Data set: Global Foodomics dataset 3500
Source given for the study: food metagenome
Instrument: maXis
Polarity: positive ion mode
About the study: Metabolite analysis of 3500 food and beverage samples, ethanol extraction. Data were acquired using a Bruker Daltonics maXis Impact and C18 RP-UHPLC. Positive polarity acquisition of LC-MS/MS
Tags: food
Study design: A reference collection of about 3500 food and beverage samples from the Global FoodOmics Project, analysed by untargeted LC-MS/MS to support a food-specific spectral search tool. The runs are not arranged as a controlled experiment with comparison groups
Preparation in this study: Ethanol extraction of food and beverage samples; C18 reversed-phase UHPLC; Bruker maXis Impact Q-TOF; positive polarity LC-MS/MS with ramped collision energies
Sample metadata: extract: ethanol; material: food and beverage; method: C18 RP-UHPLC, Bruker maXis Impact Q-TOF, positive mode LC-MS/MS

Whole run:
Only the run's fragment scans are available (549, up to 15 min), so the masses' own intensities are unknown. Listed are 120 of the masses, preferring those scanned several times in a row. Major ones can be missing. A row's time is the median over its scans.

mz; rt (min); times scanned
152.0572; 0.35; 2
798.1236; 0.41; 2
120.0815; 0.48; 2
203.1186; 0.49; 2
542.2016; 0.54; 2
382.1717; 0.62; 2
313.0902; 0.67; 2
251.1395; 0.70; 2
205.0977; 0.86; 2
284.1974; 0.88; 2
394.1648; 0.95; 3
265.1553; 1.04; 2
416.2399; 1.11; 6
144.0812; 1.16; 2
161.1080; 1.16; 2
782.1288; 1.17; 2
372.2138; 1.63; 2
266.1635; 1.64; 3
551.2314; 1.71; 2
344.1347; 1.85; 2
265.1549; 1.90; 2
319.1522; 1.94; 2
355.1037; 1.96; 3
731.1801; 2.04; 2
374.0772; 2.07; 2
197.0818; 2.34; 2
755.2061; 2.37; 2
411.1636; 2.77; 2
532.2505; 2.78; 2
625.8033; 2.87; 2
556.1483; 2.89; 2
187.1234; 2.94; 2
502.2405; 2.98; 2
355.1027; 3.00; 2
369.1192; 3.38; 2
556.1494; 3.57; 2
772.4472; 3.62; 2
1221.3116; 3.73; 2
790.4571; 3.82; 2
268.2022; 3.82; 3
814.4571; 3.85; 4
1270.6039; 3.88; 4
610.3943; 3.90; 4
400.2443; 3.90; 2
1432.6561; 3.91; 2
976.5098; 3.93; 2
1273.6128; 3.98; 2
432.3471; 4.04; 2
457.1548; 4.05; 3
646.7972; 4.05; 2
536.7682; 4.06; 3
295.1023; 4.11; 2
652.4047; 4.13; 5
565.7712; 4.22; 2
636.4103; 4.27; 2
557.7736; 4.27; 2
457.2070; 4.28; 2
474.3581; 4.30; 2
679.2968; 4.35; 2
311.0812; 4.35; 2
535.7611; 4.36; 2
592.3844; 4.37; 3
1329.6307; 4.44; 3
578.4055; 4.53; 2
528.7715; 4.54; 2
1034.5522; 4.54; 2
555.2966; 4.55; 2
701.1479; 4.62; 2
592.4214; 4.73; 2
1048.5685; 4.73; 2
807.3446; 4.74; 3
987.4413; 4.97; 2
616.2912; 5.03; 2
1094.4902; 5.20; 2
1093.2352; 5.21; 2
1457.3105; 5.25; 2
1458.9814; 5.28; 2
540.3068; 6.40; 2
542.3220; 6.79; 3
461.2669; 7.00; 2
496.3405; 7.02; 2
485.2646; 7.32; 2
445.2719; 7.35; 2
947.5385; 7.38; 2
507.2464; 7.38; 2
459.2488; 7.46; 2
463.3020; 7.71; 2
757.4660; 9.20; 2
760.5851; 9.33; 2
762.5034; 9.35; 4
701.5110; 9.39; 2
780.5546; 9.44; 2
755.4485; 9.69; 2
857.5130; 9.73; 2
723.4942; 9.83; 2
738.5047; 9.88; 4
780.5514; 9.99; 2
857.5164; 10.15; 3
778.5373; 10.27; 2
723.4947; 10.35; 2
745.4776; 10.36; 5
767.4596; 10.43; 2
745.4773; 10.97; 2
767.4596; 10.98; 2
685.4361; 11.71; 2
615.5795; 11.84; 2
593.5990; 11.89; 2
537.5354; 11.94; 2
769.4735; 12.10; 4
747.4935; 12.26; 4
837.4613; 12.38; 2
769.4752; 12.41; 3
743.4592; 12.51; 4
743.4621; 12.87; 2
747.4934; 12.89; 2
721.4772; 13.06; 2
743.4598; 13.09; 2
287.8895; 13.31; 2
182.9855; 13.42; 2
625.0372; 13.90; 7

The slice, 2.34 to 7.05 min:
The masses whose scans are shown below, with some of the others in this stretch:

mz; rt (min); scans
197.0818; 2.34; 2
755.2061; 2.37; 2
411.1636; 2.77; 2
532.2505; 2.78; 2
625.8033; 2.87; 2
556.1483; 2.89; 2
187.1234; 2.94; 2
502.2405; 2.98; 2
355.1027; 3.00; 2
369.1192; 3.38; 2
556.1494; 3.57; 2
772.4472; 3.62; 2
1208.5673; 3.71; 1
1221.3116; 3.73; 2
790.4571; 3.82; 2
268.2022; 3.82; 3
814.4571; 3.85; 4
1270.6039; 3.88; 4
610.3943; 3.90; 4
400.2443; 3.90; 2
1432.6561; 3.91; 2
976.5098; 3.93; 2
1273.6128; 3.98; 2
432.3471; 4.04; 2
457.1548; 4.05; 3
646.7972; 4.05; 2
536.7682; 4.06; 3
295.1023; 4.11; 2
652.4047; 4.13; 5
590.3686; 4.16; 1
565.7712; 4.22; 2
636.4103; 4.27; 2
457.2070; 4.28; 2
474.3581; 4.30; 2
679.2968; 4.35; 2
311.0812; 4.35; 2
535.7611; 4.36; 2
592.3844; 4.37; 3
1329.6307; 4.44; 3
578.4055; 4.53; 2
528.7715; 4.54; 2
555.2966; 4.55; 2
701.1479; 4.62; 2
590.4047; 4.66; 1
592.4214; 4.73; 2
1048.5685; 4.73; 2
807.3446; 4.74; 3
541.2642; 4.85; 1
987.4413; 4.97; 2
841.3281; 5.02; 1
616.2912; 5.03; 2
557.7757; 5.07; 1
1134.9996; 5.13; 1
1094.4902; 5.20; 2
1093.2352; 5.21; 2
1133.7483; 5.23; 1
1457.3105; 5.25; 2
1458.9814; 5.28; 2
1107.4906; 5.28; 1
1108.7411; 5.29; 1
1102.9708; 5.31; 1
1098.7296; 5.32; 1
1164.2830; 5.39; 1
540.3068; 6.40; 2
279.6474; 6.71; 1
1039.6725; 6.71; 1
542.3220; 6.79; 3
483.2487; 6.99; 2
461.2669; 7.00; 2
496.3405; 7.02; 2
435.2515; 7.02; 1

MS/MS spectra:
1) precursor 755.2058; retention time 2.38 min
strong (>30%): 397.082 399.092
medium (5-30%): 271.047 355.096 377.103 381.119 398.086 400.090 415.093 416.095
Tentative formulas, best first: C33H39O20+, score 0.53. Top candidate: [M+H]+ of C33H38O20. Assuming C33H39O20+: fragment formulas: 415.093 C10H23O17+, 399.092 C17H19O11+, 397.082 C10H21O16+, 381.119 C18H21O9+, 377.103 C22H17O6+, 355.096 C23H15O4+, 271.047 C11H11O8+. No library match.

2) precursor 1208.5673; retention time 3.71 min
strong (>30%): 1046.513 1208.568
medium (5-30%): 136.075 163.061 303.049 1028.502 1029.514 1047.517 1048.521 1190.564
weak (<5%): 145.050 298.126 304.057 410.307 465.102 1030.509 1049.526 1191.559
Precursor loses C6H10O5 to 1046.513, C6H12O6 to 1028.502. Formula: undetermined. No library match.

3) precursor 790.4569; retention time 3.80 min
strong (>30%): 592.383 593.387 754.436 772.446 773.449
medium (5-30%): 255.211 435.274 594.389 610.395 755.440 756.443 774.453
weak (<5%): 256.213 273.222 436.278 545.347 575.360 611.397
Precursor loses H2O to 772.446, 2 H2O to 754.436, C6H12O6 to 610.395. Formula: undetermined. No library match.

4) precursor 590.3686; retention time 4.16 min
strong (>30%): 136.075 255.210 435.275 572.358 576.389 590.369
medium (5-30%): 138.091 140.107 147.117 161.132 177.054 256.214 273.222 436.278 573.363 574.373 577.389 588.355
Precursor loses H2O to 572.358. Low-mass fragments fit 147.117 C11H15+. Formula: undetermined. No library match.

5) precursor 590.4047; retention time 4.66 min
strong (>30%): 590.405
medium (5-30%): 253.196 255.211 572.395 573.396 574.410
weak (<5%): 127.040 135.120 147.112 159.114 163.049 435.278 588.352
C34H56NO7+; most likely C34H55NO7 as [M+H]+. No structure assigned.
Assigned peaks:
590.405 = C34H56NO7+ (precursor)
572.395 = C34H54NO6+
435.278 = C25H39O6+
255.211 = C19H27+
253.196 = C19H25+
127.040 = C6H7O3+

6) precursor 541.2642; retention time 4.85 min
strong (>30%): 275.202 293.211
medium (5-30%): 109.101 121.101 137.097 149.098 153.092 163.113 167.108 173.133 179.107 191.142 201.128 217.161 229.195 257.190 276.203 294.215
C27H41O11+; most likely C27H40O11 as [M+H]+. No structure assigned.
Assigned peaks:
293.211 = C18H29O3+
275.202 = C18H27O2+
257.190 = C18H25O+
229.195 = C17H25+
201.128 = C14H17O+
191.142 = C13H19O+
179.107 = C11H15O2+
173.133 = C13H17+
167.108 = C10H15O2+
163.113 = C11H15O+
153.092 = C9H13O2+
149.098 = C10H13O+
137.097 = C9H13O+
121.101 = C9H13+
109.101 = C8H13+

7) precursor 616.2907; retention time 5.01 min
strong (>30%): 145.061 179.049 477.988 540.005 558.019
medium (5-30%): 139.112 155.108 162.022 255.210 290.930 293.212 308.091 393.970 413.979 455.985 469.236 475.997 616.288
Low-mass fragments fit 155.108 C9H15O2+, 145.061 C5H9N2O3+. Formula: undetermined. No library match.

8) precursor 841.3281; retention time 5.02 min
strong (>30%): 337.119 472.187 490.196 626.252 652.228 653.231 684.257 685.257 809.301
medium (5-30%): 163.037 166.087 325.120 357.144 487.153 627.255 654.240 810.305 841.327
Best ion formula, uncertain: C44H49N4O13+.
Assigned peaks:
841.327 = C44H49N4O13+ (precursor)
809.301 = C43H45N4O12+
684.257 = C37H38N3O10+
654.240 = C33H38N2O12+•
472.187 = C27H26N3O5+
325.120 = C18H17N2O4+
166.087 = C9H12NO2+
163.037 = C7H5N3O2+•

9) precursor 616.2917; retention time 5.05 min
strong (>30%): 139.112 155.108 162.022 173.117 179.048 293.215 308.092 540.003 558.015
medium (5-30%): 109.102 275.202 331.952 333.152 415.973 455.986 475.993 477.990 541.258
Precursor loses C2H5NO2 to 541.258. Low-mass fragments fit 155.108 C9H15O2+, 109.102 C8H13+. Formula: undetermined. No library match.

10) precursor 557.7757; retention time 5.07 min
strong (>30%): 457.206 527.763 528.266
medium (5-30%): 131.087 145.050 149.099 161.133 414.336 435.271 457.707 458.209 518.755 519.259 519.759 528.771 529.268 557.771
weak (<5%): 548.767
Precursor loses CH2O to 527.763. Low-mass fragments fit 161.133 C12H17+. Formula: undetermined. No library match.

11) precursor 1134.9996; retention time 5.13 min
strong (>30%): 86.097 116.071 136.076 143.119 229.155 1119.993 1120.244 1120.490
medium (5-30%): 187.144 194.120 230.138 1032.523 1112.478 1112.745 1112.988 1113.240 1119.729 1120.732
Low-mass fragments fit 143.119 C7H15N2O+, 116.071 C5H10NO2+, 86.097 C5H12N+. Formula: undetermined. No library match.

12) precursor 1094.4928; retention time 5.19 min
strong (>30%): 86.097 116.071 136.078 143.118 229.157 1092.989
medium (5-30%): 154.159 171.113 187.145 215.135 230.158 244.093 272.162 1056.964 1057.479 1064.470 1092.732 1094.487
Low-mass fragments fit 154.159 C10H20N+, 116.071 C5H10NO2+, 86.097 C5H12N+. Formula: undetermined. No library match.

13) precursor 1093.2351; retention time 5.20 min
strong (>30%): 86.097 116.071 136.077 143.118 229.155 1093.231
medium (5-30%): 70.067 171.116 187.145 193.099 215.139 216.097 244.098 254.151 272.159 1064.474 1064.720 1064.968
Low-mass fragments fit 136.077 C8H10NO+, 116.071 C5H10NO2+, 86.097 C5H12N+. Formula: undetermined. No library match.

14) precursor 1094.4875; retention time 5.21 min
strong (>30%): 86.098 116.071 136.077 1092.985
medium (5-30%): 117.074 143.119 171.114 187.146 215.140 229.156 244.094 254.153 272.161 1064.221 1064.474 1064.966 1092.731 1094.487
Low-mass fragments fit 136.077 C8H10NO+, 116.071 C5H10NO2+, 86.098 C5H12N+. Formula: undetermined. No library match.

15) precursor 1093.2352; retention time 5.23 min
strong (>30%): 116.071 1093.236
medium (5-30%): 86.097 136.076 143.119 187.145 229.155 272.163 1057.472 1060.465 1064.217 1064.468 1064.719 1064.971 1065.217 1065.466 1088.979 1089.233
Low-mass fragments fit 143.119 C7H15N2O+, 116.071 C5H10NO2+, 86.097 C5H12N+. Formula: undetermined. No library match.

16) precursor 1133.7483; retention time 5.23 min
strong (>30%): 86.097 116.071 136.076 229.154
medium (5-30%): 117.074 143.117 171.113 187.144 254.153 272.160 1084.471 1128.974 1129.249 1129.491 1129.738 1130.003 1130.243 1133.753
Low-mass fragments fit 116.071 C5H10NO2+, 86.097 C5H12N+. Formula: undetermined. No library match.

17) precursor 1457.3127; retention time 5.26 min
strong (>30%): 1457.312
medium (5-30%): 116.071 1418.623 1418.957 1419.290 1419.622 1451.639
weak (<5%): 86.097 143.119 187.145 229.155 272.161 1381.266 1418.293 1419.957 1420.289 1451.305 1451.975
Low-mass fragments fit 143.119 C7H15N2O+, 116.071 C5H10NO2+, 86.097 C5H12N+. Formula: undetermined. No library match.

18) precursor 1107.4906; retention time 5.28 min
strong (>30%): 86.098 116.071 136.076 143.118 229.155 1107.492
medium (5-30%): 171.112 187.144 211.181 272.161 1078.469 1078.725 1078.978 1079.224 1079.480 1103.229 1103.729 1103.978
Low-mass fragments fit 116.071 C5H10NO2+, 86.098 C5H12N+. Formula: undetermined. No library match.

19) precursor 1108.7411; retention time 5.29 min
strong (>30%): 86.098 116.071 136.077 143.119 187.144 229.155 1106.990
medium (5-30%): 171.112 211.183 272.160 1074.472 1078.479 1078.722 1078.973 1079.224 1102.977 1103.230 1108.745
Low-mass fragments fit 143.119 C7H15N2O+, 136.077 C8H10NO+, 116.071 C5H10NO2+. Formula: undetermined. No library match.

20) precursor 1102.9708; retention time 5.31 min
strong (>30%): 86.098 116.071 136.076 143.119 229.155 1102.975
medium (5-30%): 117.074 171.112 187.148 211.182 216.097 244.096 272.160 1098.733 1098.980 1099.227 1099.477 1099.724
Low-mass fragments fit 116.071 C5H10NO2+. Formula: undetermined. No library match.

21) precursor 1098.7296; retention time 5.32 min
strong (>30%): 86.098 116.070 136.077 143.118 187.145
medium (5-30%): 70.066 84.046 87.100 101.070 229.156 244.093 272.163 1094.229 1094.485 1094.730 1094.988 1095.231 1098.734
Low-mass fragments fit 136.077 C8H10NO+, 116.070 C5H10NO2+, 70.066 C4H8N+. Formula: undetermined. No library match.

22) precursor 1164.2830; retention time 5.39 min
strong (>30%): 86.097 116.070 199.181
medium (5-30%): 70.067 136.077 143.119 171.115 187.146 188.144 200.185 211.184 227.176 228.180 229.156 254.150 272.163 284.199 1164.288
Low-mass fragments fit 116.070 C5H10NO2+, 86.097 C5H12N+. Formula: undetermined. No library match.

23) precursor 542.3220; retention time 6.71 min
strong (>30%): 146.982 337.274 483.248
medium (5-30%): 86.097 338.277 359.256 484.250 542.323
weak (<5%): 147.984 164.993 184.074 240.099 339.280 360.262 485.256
C26H50NNaO7P+; most likely C26H50NO7P as [M+Na]+. No structure assigned.
Assigned peaks:
542.323 = C26H50NNaO7P+ (precursor)
483.248 = C23H41NaO7P+
359.256 = C21H36NaO3+
164.993 = C2H7NaO5P+
146.982 = C2H5NaO4P+
86.097 = C5H12N+

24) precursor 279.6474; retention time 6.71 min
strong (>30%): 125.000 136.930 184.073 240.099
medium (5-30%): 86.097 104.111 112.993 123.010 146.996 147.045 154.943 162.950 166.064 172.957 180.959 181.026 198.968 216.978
Reads as inorganic or metal-containing ion. A better scan would help confirm this.

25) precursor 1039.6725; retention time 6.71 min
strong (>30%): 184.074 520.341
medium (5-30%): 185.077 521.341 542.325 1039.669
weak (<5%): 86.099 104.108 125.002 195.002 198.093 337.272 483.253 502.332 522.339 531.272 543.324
Elutes with scan 23, and the two masses fit one molecule, C26H50NO7P, as [M+Na]+ there and [2M+H]+ here. So this ion is probably C52H101N2O14P2+.
Assigned peaks:
1039.669 = C52H101N2O14P2+ (precursor)
184.074 = C5H15NO4P+

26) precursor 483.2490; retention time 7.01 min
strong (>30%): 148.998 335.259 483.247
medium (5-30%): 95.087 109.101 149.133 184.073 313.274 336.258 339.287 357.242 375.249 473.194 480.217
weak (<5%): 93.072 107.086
C23H41NaO7P+; most likely C23H41O7P as [M+Na]+. No structure assigned.
Assigned peaks:
483.247 = C23H41NaO7P+ (precursor)
313.274 = C19H37O3+
149.133 = C11H17+
148.998 = C2H7NaO4P+
109.101 = C8H13+
107.086 = C8H11+
Candidates for C23H41O7P [M+Na]+, with the chance of each:
CCC=CCC=CCC=CCCCCCCCC(=O)OCC(O)COP(=O)(O)OCC, p=49%
something else, p=51%

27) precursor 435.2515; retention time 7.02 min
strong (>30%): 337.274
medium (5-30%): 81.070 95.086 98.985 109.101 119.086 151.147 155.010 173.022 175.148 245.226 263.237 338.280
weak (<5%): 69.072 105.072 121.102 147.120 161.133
Tentatively the lipid LPA 18:2 (C21H39O7P, [M+H]+).
Assigned peaks:
337.274 = C21H37O3+
263.237 = C18H31O+
245.226 = C18H29+
175.148 = C13H19+
173.022 = C3H10O6P+
161.133 = C12H17+
121.102 = C9H13+
119.086 = C9H11+
109.101 = C8H13+
98.985 = H4O4P+
95.086 = C7H11+
81.070 = C6H9+

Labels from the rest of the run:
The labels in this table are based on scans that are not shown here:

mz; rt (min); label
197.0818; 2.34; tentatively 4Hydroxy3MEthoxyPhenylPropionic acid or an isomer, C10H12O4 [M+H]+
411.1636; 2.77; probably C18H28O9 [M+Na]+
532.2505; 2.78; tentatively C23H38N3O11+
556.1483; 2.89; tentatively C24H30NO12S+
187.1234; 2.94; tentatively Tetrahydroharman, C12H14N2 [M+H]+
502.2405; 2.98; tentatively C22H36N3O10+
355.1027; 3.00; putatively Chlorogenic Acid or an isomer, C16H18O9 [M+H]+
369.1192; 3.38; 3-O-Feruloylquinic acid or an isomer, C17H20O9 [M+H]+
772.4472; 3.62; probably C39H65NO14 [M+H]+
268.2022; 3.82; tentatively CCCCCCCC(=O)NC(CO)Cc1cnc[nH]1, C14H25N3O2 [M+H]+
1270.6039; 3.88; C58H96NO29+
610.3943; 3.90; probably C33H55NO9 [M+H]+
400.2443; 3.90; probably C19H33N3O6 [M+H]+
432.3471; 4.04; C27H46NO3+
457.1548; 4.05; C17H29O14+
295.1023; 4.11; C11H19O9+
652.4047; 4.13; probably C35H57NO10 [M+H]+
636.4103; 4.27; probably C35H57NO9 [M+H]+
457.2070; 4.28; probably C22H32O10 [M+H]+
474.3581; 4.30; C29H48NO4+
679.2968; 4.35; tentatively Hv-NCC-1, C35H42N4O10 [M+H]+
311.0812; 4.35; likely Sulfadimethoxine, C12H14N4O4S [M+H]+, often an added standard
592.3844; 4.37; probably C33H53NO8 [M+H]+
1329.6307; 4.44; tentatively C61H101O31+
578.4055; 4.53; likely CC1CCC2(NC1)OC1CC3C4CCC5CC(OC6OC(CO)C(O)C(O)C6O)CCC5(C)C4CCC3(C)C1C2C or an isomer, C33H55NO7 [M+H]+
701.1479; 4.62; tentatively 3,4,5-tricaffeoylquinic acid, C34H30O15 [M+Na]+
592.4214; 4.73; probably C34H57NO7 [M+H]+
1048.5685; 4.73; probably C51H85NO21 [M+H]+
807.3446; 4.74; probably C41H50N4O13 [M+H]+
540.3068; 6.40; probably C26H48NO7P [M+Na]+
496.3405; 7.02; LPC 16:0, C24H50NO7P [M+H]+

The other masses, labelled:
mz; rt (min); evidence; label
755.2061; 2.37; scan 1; no label
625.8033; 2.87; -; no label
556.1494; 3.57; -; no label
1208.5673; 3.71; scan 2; no label
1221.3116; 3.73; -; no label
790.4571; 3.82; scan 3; no label
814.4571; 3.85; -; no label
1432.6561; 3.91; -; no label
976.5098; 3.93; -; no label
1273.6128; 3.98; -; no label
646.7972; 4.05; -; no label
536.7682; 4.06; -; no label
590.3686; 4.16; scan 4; no label
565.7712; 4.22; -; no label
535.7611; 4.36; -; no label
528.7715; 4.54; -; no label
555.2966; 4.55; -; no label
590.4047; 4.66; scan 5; probably C34H55NO7 [M+H]+
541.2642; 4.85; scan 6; probably C27H40O11 [M+H]+
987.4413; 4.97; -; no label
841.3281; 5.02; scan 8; tentatively C44H49N4O13+
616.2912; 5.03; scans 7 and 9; no label
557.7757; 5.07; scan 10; no label
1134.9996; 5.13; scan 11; no label
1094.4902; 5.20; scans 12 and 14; no label
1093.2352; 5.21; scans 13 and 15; no label
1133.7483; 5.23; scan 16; no label
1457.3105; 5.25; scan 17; no label
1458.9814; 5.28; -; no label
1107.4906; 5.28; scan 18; no label
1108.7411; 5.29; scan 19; no label
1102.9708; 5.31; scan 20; no label
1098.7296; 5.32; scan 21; no label
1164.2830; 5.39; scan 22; no label
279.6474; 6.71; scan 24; probably an inorganic or metal-containing ion
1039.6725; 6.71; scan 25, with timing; probably [2M+H]+ of the molecule that gives 542.3220 (C26H50NO7P)
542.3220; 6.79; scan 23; probably C26H50NO7P [M+Na]+
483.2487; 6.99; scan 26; probably C23H41O7P [M+Na]+
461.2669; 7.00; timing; probably [M+H]+ of the molecule that gives 483.2487 (C23H41O7P)
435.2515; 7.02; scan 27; tentatively LPA 18:2, C21H39O7P [M+H]+

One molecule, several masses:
- At 6.79 min, 2 masses probably come from one molecule, C26H50NO7P: 542.3220 [M+Na]+ and 1039.6725 [2M+H]+.
- At 6.99 min, 2 masses probably come from one molecule, C23H41O7P: 483.2487 [M+Na]+ and 461.2669 [M+H]+.